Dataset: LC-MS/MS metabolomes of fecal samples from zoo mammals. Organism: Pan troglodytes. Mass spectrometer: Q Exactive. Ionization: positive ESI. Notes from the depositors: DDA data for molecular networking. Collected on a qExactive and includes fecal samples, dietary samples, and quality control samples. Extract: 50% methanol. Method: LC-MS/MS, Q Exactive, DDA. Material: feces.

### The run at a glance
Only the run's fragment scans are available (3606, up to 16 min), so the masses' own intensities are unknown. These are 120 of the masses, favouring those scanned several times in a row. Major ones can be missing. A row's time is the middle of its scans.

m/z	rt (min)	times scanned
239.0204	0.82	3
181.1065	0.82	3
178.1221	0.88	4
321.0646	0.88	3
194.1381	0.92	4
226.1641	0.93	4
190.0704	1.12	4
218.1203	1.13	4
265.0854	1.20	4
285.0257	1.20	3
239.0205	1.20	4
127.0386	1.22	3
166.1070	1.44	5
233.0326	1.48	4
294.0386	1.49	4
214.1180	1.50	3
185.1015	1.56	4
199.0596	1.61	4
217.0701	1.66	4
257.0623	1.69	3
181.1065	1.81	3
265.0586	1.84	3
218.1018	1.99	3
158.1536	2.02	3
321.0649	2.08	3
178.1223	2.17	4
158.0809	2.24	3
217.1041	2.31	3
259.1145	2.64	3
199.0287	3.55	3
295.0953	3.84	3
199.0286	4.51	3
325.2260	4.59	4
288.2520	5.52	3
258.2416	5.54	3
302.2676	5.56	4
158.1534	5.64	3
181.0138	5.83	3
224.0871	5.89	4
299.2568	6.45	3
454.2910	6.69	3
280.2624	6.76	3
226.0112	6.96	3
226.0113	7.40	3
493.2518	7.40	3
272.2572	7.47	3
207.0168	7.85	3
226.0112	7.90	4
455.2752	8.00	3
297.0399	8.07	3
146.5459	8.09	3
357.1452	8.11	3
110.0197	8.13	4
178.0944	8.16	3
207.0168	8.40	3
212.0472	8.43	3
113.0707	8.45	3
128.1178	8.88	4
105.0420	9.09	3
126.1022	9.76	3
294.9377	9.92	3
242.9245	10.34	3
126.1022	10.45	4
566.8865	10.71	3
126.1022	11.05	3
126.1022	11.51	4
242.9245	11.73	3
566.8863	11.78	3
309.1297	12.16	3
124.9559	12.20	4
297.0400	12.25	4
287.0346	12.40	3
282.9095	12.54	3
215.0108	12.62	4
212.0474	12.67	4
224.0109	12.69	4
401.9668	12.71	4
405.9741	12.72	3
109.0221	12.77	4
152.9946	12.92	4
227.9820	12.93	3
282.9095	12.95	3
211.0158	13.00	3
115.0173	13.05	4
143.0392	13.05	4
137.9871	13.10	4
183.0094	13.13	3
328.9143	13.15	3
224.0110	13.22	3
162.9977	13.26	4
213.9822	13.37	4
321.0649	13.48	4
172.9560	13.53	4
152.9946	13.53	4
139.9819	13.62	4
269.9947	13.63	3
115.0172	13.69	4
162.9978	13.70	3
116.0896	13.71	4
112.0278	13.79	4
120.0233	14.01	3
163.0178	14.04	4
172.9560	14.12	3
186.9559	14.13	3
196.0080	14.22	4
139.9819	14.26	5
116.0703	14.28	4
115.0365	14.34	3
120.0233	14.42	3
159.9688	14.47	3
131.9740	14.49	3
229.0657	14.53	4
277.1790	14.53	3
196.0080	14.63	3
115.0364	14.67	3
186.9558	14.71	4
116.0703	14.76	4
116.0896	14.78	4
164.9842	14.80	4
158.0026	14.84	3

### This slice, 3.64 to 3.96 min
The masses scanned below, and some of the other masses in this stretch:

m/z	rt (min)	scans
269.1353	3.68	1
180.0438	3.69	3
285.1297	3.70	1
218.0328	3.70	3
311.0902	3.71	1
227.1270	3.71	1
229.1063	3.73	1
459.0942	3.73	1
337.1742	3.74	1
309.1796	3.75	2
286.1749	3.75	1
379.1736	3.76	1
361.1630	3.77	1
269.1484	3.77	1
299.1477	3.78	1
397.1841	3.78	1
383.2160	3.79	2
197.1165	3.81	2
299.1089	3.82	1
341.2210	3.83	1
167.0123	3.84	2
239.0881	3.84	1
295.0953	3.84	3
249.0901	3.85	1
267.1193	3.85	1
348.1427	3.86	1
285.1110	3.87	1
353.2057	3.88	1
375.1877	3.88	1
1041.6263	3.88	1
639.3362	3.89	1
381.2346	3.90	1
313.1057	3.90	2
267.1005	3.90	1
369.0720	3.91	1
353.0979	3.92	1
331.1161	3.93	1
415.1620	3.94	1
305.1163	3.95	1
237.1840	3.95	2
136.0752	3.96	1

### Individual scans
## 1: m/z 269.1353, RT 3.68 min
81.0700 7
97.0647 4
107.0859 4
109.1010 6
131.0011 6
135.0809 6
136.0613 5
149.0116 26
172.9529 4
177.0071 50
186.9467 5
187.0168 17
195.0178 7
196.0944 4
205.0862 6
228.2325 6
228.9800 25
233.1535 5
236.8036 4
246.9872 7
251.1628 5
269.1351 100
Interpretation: Ion formula probably C12H22NaO5+. This spectrum alone may not be enough to confirm it. Much of the strong signal is not assigned to this ion.

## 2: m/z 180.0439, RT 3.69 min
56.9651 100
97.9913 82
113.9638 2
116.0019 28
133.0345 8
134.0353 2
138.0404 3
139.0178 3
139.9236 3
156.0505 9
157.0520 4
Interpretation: Reads as calcium adduct ion (CaC6H10N3O+).

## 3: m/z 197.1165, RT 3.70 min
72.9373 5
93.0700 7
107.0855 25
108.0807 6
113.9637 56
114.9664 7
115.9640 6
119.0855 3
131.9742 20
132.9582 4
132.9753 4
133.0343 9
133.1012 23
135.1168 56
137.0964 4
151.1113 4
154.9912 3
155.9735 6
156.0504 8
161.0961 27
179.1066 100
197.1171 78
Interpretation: Tentatively Loliolide, CC1(C)CC(O)CC2(C)OC(=O)C=C12 (C11H16O3, [M+H]+).
Ranked candidates for C11H16O3 [M+H]+: Loliolide, CC1(C)CC(O)CC2(C)OC(=O)C=C12: 0.58; 9-ethyl-9-hydroxy-4-oxatricyclo[5.2.1.02,6]decan-3-one, CCC1(O)CC2CC1C1C(=O)OCC21: 0.06; 9-ethyl-8-hydroxy-4-oxatricyclo[5.2.1.02,6]decan-3-one, CCC1C(O)C2CC1C1C(=O)OCC21: 0.05; 8-ethyl-9-hydroxy-4-oxatricyclo[5.2.1.02,6]decan-3-one, CCC1C(O)C2CC1C1COC(=O)C21: 0.05; 8-hydroxy-5,5-dimethyl-4-oxatricyclo[5.2.1.02,6]decan-3-one, CC1(C)OC(=O)C2C3CC(O)C(C3)C21: 0.05; none of these: 0.21
Peak formulas, by exact mass: 197.1171 = C11H17O3+ precursor; 179.1066 = C11H15O2+ (loss of H2O); 161.0961 = C11H13O+ (loss of 2 H2O); 151.1113 = C10H15O+ (loss of CH2O2); 137.0964 = C9H13O+ (loss of C2H4O2); 135.1168 = C10H15+ (loss of CH2O3); 133.1012 = C10H13+ (loss of CH2O2 + H2O); 107.0855 = C8H11+ (loss of C3H6O3); 93.0700 = C7H9+ (loss of C4H8O3)

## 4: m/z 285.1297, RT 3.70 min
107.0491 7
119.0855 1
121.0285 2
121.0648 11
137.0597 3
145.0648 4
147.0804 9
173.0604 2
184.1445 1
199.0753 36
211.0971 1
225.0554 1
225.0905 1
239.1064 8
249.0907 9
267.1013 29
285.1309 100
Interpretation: Reads as calcium adduct ion (CaC12H25N2OS+).

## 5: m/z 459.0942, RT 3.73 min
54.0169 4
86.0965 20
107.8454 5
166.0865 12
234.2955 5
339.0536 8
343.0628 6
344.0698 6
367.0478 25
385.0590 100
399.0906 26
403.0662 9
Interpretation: Small ions: 166.0865 C9H12NO2+, 86.0965 C5H12N+. Possible markers: 86.0965 (leucine or isoleucine immonium).

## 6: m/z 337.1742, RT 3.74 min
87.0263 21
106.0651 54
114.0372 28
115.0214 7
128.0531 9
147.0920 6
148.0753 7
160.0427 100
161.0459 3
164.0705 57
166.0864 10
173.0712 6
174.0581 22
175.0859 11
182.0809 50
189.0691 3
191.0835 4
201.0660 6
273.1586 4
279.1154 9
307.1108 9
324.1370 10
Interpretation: C17H25N2O5+; most likely C17H24N2O5 as [M+H]+. No structure assigned. This scan alone may not settle the call.
Peak formulas, by exact mass: 182.0809 = C9H12NO3+ (loss of C8H13NO2); 175.0859 = C10H11N2O+ (loss of C7H14O4); 173.0712 = C10H9N2O+ (loss of C7H16O4); 166.0864 = C9H12NO2+ (loss of C8H13NO3); 164.0705 = C9H10NO2+ (loss of C8H15NO3); 148.0753 = C9H10NO+ (loss of C8H15NO4); 147.0920 = C9H11N2+ (loss of C8H14O5); 106.0651 = C7H8N+

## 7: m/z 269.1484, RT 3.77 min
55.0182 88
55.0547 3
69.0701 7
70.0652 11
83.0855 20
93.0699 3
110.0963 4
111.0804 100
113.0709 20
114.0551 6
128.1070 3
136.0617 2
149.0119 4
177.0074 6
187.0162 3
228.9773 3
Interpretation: Ion formula probably C13H21N2O4+.
Peak formulas, by exact mass: 114.0551 = C5H8NO2+ (loss of C8H13NO2); 113.0709 = C5H9N2O+ (loss of C8H12O3); 111.0804 = C7H11O+ (loss of C6H10N2O3); 110.0963 = C7H12N+ (loss of C6H9NO4); 83.0855 = C6H11+ (loss of C7H10N2O4); 70.0652 = C4H8N+ (loss of C9H13NO4); 69.0701 = C5H9+; 55.0182 = C3H3O+

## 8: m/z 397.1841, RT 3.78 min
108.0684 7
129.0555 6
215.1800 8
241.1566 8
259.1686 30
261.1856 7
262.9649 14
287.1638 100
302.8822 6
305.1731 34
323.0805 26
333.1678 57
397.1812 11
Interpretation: C20H29O8+; most likely C20H28O8 as [M+H]+. No structure assigned.

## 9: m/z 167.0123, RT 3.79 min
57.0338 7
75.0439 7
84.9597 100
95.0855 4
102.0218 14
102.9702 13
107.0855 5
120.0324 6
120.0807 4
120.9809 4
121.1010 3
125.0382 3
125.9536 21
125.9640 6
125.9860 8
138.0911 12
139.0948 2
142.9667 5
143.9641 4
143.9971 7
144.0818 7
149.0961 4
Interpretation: Reads as calcium adduct ion (CaC5H7N2O2+).

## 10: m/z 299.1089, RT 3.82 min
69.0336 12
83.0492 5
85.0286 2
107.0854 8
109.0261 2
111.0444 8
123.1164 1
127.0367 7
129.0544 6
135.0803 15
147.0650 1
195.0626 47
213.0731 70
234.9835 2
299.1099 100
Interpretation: Likely 3R-[3R-(3R-Hydroxybutyryloxy)-butyryloxy)buteric acid, CC(O)CC(=O)OC(C)CC(=O)OC(C)CC(=O)O (C12H20O7, [M+Na]+).
Ranked candidates for C12H20O7 [M+Na]+: 3R-[3R-(3R-Hydroxybutyryloxy)-butyryloxy)buteric acid, CC(O)CC(=O)OC(C)CC(=O)OC(C)CC(=O)O: 0.71; none of these: 0.29
Peak formulas, by exact mass: 299.1099 = C12H20NaO7+ precursor; 213.0731 = C8H14NaO5+ (loss of C4H6O2); 195.0626 = C8H12NaO4+ (loss of C4H8O3); 135.0803 = C9H11O+; 129.0544 = C6H9O3+ (loss of C6H11NaO4); 127.0367 = C4H8NaO3+ (loss of C8H12O4); 111.0444 = C6H7O2+ (loss of C6H13NaO5); 107.0854 = C8H11+ (loss of C4H9NaO7); 83.0492 = C5H7O+; 69.0336 = C4H5O+

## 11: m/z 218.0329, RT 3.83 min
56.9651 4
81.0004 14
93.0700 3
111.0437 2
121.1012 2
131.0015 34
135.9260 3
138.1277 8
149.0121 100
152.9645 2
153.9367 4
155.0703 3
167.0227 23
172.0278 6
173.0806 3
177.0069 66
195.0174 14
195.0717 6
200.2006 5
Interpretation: Likely metal adduct ion.

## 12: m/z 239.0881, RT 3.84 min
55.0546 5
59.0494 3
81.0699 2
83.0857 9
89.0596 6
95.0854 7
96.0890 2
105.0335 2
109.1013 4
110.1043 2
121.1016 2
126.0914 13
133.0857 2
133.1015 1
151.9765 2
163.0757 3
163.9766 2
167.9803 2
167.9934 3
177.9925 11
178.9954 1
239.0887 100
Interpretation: Ion formula probably C10H16NaO5+. Another ion of the same compound would help confirm this.
Peak formulas, by exact mass: 239.0887 = C10H16NaO5+ precursor; 163.0757 = C10H11O2+; 133.0857 = C6H13O3+ (loss of C4H3NaO2); 121.1016 = C9H13+ (loss of CH3NaO5); 109.1013 = C8H13+ (loss of C2H3NaO5); 105.0335 = C7H5O+; 95.0854 = C7H11+ (loss of C3H5NaO5); 89.0596 = C4H9O2+ (loss of C6H7NaO3); 83.0857 = C6H11+ (loss of C4H5NaO5); 81.0699 = C6H9+ (loss of C4H7NaO5); 59.0494 = C3H7O+ (loss of C7H9NaO4); 55.0546 = C4H7+ (loss of C6H9NaO5)

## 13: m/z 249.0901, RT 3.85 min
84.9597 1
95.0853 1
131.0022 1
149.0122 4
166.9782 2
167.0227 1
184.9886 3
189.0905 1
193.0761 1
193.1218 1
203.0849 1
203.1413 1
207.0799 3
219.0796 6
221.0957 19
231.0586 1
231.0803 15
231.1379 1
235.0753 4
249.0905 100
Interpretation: Ion formula probably C17H13O2+.
Peak formulas, by exact mass: 249.0905 = C17H13O2+ precursor; 235.0753 = C16H11O2+ (loss of CH2); 231.0803 = C17H11O+ (loss of H2O); 221.0957 = C16H13O+ (loss of CO); 219.0796 = C16H11O+ (loss of CH2O); 207.0799 = C15H11O+ (loss of C2H2O); 203.0849 = C16H11+ (loss of CH2O2)

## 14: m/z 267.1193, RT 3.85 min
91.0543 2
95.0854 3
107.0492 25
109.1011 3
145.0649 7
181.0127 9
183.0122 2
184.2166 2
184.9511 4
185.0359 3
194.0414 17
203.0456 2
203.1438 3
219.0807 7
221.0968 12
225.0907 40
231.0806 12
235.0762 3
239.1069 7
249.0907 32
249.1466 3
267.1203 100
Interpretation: Ion formula probably C12H20NaO5+. Another ion of the same compound would help confirm this.

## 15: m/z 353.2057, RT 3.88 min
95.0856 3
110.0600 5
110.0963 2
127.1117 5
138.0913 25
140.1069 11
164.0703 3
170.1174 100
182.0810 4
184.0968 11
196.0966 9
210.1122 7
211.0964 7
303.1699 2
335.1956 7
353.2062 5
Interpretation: Ion formula probably C18H29N2O5+. This scan alone may not settle the call.
Peak formulas, by exact mass: 353.2062 = C18H29N2O5+ precursor; 335.1956 = C18H27N2O4+ (loss of H2O); 211.0964 = C11H15O4+ (loss of C7H14N2O); 210.1122 = C11H16NO3+ (loss of C7H13NO2); 196.0966 = C10H14NO3+ (loss of C8H15NO2); 184.0968 = C9H14NO3+ (loss of C9H15NO2); 170.1174 = C9H16NO2+ (loss of C9H13NO3); 140.1069 = C8H14NO+; 138.0913 = C8H12NO+; 127.1117 = C8H15O+; 110.0600 = C6H8NO+

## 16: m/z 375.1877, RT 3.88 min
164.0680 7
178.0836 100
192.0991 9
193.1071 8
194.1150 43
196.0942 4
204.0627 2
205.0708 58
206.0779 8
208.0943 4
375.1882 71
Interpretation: Ion formula probably C18H28N2NaO5+.
Peak formulas, by exact mass: 375.1882 = C18H28N2NaO5+ precursor; 208.0943 = C9H15NNaO3+ (loss of C9H13NO2); 206.0779 = C9H13NNaO3+ (loss of C9H15NO2); 205.0708 = C9H12NNaO3+•; 196.0942 = C8H15NNaO3+ (loss of C10H13NO2); 194.1150 = C9H17NNaO2+ (loss of C9H11NO3); 193.1071 = C8H17O5+ (loss of C10H11N2Na); 192.0991 = C9H15NNaO2+ (loss of C9H13NO3); 178.0836 = C8H13NNaO2+ (loss of C10H15NO3); 164.0680 = C7H11NNaO2+

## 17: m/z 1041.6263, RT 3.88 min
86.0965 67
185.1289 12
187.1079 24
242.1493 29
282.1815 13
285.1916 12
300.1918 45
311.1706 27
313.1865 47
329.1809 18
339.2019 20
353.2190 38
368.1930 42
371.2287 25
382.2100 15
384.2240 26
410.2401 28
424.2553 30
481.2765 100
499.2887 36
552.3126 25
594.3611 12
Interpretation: Small ions: 86.0965 C5H12N+. Possible markers: 86.0965 (leucine or isoleucine immonium).

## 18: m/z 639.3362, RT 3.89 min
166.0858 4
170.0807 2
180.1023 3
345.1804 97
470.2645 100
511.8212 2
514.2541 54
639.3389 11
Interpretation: C34H47N4O8+; most likely C34H46N4O8 as [M+H]+. No structure assigned. Class: Tetrapyrroles and derivatives.
Peak formulas, by exact mass: 639.3389 = C34H47N4O8+ precursor; 514.2541 = C27H36N3O7+ (loss of C7H11NO); 470.2645 = C26H36N3O5+ (loss of C8H11NO3); 345.1804 = C19H25N2O4+

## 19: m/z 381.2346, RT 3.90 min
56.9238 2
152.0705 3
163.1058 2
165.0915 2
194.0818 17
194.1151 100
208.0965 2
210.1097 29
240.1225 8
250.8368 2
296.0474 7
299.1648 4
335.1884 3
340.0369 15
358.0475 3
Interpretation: Formula candidates: C18H34N2NaO5+ 0.09.

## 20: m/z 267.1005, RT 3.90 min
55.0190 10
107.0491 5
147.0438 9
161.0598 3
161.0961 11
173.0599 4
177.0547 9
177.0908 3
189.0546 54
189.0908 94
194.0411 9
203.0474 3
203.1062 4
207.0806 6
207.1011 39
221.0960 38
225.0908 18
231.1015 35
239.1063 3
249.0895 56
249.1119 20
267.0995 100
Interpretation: Losses from the precursor: C2H2O to 225.0908, CH2O2 to 221.0960, C6H6 to 189.0546. Small ions: 107.0491 C7H7O+.

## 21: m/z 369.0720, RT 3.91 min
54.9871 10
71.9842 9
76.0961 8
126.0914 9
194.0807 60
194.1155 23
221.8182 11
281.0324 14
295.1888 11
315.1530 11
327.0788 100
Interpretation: Composition C18H18KO6+; not identified further. Another ion of the same compound would help confirm this.

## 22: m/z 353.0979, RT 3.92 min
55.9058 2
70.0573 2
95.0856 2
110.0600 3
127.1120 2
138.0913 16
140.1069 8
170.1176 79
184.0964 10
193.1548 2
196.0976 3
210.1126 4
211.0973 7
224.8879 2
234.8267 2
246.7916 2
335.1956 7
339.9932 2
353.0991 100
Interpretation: Ion formula probably C18H18NaO6+. This scan alone may not settle the call. Much of the strong signal is not assigned to this ion.

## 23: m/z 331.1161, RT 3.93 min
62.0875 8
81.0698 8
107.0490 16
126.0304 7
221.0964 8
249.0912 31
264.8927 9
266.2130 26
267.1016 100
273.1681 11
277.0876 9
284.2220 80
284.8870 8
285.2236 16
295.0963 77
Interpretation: C18H19O6+; most likely C18H18O6 as [M+H]+. No structure assigned.
Ranked candidates for C18H18O6 [M+H]+: O=C(O)C(Cc1cccc(O)c1)C(Cc1cccc(O)c1)C(=O)O (in silico): 0.06; 2,2-bis[(2-hydroxyphenyl)methyl]butanedioic acid, O=C(O)CC(Cc1ccccc1O)(Cc1ccccc1O)C(=O)O: 0.05; 2,2-bis(2-hydroxyphenyl)hexanedioic acid, O=C(O)CCCC(C(=O)O)(c1ccccc1O)c1ccccc1O: 0.03; none of these: 0.86
Peak formulas, by exact mass: 295.0963 = C18H15O4+ (loss of 2 H2O); 267.1016 = C17H15O3+ (loss of CH2O2 + H2O); 249.0912 = C17H13O2+; 221.0964 = C16H13O+ (loss of C2H6O5); 107.0490 = C7H7O+; 81.0698 = C6H9+

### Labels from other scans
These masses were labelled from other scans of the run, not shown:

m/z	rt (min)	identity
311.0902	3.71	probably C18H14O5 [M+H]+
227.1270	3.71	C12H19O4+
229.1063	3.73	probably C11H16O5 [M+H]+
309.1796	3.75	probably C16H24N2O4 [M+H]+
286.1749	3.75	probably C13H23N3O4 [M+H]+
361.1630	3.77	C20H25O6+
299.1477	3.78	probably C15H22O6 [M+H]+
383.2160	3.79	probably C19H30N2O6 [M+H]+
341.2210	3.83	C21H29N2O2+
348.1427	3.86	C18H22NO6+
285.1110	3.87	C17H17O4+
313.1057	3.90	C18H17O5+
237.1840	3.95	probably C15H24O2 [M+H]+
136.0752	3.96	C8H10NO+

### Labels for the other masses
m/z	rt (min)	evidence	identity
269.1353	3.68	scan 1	tentatively C12H22NaO5+ (the spectrum may be mixed)
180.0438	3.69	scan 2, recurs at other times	probably a calcium adduct ion (perhaps background, or a peak's tail)
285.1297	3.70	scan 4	probably a calcium adduct ion
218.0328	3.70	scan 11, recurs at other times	probably a metal adduct ion (perhaps background, or a peak's tail)
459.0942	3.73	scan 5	no label
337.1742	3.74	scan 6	probably C17H24N2O5 [M+H]+
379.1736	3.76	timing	probably [M+H-H2O]+ of the molecule that gives 397.1841 (C20H28O8)
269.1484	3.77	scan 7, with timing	probably [M+H-NH3]+ of the molecule that gives 286.1749 (C13H23N3O4)
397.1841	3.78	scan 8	probably C20H28O8 [M+H]+
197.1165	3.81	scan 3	tentatively Loliolide, C11H16O3 [M+H]+
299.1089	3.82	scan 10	likely 3R-[3R-(3R-Hydroxybutyryloxy)-butyryloxy)buteric acid, C12H20O7 [M+Na]+
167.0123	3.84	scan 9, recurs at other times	probably a calcium adduct ion (perhaps background, or a peak's tail)
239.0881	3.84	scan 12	tentatively C10H16NaO5+
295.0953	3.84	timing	probably [M+H-2H2O]+ of the molecule that gives 331.1161 (C18H18O6)
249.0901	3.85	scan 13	tentatively C17H13O2+
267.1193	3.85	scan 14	tentatively C12H20NaO5+
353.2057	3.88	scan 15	tentatively C18H29N2O5+
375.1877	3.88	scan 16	tentatively C18H28N2NaO5+
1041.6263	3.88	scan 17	no label
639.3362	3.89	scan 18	probably C34H46N4O8 [M+H]+
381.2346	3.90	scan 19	no label
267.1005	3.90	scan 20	no label
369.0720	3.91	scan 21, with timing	probably [M+K]+ of the molecule that gives 331.1161 (C18H18O6)
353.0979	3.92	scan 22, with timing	probably [M+Na]+ of the molecule that gives 331.1161 (C18H18O6)
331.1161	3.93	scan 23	probably C18H18O6 [M+H]+
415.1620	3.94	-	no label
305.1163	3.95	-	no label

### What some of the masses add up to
- At 3.75 min, 2 masses probably come from one molecule, C13H23N3O4: 286.1749 [M+H]+ and 269.1484 [M+H-NH3]+.
- At 3.78 min, 2 masses probably come from one molecule, C20H28O8: 397.1841 [M+H]+ and 379.1736 [M+H-H2O]+.
- At 3.93 min, 4 masses probably come from one molecule, C18H18O6: 331.1161 [M+H]+, 353.0979 [M+Na]+, 369.0720 [M+K]+ and 295.0953 [M+H-2H2O]+.